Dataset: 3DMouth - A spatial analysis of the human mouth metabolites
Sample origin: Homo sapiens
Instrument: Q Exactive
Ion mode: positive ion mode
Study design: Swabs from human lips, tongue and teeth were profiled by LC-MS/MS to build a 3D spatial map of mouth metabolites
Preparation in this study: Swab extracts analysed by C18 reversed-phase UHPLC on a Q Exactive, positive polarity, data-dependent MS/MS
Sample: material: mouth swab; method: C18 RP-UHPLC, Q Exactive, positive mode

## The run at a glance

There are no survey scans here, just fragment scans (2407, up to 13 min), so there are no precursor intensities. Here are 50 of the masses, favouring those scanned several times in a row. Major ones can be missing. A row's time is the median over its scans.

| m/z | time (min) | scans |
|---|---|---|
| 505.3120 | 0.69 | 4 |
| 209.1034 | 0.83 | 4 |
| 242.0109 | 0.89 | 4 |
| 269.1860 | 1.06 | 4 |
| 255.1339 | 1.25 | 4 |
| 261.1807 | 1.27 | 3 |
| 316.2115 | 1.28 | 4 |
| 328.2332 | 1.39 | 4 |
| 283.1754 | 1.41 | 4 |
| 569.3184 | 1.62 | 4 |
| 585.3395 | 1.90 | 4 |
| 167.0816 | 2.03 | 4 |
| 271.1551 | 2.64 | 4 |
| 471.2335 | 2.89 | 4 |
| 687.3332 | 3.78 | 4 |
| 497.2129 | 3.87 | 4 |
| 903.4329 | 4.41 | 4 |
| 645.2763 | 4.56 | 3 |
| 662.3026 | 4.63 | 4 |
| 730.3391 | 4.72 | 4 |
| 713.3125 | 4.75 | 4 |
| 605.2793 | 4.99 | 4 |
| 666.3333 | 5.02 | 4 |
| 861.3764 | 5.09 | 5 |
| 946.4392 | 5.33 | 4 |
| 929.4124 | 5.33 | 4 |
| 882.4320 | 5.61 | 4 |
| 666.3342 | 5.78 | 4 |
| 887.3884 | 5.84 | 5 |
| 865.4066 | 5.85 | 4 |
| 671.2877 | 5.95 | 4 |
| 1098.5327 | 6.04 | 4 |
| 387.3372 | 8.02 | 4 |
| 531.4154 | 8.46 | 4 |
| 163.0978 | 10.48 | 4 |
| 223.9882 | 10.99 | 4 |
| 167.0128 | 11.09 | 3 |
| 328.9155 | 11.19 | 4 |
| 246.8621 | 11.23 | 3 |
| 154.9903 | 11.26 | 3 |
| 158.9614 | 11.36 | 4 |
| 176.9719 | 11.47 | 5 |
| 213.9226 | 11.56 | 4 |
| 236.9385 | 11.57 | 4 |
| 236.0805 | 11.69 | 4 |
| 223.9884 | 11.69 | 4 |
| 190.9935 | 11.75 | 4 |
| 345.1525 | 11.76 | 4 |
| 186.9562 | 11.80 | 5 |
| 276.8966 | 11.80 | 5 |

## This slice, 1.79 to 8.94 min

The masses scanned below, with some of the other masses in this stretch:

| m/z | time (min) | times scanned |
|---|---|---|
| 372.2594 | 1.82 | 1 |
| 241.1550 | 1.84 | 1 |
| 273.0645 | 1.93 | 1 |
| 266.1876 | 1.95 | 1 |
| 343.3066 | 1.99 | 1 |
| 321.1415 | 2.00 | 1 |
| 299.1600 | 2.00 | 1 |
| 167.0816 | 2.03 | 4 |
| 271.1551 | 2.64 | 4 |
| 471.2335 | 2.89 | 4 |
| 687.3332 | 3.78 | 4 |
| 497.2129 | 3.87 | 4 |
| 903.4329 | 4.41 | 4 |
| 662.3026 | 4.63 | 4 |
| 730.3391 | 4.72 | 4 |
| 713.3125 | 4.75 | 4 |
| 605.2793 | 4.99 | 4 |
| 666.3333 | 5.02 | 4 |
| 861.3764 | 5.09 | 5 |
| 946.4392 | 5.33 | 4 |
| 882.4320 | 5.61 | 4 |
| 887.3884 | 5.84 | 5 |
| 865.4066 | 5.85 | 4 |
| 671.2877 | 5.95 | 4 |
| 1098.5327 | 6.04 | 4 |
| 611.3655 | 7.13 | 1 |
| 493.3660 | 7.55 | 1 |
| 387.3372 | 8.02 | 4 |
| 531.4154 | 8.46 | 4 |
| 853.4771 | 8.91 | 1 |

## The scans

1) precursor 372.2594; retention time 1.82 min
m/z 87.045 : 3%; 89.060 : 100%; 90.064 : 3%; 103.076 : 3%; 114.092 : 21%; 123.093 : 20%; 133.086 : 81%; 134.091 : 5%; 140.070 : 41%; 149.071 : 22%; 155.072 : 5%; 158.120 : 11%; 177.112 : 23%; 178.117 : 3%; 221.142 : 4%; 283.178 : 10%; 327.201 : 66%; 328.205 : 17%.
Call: Mass differences fit C2H7N to 327.201. Composition C16H38NO8+; not identified further. A better scan would help confirm this.

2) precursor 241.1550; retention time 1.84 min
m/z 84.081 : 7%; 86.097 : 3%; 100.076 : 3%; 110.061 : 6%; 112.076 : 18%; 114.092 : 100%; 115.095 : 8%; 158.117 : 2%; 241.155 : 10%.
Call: Likely formula C12H20N2O3 ([M+H]+, ion C12H21N2O3+).

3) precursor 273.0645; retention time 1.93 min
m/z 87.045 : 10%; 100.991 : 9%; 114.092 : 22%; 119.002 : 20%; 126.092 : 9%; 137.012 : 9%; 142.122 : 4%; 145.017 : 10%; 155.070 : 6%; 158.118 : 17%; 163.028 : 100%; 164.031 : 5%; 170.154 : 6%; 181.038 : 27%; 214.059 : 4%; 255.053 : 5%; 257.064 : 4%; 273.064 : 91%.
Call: Low-mass fragments fit 87.045 C4H7O2+. Ranked ion formulas (unconfirmed): C11H14ClN2O4+ 0.14; C9H13N4O4S+ 0.09.

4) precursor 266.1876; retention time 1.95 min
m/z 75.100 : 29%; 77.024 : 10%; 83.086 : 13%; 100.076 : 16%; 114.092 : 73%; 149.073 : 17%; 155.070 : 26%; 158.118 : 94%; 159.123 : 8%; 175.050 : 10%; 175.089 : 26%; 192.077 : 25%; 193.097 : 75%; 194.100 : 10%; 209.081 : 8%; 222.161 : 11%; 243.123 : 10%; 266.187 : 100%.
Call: Tentative composition C14H24N3O2+. A better scan would help confirm this.

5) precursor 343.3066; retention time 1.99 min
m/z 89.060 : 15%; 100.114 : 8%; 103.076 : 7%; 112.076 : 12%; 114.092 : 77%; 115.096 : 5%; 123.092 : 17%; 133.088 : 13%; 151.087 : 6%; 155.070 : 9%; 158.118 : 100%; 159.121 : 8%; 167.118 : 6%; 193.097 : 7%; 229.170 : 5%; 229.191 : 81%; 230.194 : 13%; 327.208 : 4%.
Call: Low-mass fragments fit 123.092 C7H11N2+, 89.060 C4H9O2+.

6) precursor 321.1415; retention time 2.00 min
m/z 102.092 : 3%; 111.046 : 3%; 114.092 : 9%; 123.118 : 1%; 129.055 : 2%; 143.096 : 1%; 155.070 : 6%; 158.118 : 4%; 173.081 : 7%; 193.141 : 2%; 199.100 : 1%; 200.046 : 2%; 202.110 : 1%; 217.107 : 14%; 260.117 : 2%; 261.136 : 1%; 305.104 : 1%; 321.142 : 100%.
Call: Tentative composition C14H22N2NaO5+. This ion alone may not settle the call.

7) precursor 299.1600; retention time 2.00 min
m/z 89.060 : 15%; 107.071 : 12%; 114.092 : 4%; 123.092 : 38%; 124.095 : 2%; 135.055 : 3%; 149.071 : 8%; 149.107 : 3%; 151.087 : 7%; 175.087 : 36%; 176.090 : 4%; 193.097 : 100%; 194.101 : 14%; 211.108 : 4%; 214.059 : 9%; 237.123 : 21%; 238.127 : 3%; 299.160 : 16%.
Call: Tentative composition C14H23N2O5+.

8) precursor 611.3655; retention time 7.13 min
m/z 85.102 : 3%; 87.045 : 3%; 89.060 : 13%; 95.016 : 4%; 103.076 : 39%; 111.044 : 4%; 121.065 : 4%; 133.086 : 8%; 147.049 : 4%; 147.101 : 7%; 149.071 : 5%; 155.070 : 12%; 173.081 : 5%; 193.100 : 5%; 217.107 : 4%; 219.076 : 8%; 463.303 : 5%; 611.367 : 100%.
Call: Low-mass fragments fit 89.060 C4H9O2+, 87.045 C4H7O2+, 85.102 C6H13+. Commonly read as 89.060 (polyethylene glycol unit), though other structures fit.

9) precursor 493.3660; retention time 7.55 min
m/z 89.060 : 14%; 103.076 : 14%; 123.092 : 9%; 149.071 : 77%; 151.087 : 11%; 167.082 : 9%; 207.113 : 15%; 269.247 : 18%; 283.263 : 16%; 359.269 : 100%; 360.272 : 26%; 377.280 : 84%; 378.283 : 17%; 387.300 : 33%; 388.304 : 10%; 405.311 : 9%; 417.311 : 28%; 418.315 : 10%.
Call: Fragment formulas: 417.311 C25H41N2O3+, 387.300 C24H39N2O2+, 377.280 C22H37N2O3+, 359.269 C22H35N2O2+. Likely formula C28H48N2O5 ([M+H]+, ion C28H49N2O5+).

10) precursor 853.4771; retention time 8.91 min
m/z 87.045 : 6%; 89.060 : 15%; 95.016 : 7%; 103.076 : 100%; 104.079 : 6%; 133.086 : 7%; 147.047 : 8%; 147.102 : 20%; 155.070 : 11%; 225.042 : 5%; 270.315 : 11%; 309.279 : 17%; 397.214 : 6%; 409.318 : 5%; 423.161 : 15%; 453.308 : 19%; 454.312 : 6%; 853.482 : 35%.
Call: Low-mass fragments fit 89.060 C4H9O2+, 87.045 C4H7O2+. Commonly read as 89.060 (polyethylene glycol unit), though other structures fit.

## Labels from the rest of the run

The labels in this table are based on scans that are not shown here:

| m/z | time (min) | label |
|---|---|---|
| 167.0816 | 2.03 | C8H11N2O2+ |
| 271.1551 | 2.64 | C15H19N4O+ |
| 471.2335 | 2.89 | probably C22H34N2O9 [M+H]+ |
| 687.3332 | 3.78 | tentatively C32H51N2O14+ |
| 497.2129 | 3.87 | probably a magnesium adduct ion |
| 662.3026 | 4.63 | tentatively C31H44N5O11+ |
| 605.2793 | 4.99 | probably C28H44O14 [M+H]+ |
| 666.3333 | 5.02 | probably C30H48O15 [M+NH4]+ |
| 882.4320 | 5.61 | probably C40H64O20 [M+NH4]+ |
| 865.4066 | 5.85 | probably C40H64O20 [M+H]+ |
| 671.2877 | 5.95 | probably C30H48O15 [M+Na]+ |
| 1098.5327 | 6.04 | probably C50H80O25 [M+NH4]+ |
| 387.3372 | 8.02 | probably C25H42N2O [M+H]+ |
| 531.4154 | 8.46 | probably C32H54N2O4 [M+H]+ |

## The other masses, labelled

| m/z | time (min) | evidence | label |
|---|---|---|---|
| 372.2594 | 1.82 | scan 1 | probably C16H38NO8+ |
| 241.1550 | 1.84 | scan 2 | probably C12H20N2O3 [M+H]+ |
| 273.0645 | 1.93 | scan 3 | unassigned |
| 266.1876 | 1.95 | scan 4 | tentatively C14H24N3O2+ |
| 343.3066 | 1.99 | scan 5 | unassigned |
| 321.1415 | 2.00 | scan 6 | tentatively C14H22N2NaO5+ |
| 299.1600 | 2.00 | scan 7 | tentatively C14H23N2O5+ |
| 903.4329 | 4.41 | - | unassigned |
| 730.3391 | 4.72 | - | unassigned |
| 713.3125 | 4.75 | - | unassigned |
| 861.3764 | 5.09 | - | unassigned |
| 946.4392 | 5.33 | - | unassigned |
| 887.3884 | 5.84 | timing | probably [M+Na]+ of the molecule that gives 865.4066 (C40H64O20) |
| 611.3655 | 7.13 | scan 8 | unassigned |
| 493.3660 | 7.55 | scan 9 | probably C28H48N2O5 [M+H]+ |
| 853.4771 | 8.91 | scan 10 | unassigned |

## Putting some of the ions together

- At 5.85 min, 2 masses probably come from one molecule, C40H64O20: 865.4066 [M+H]+ and 887.3884 [M+Na]+.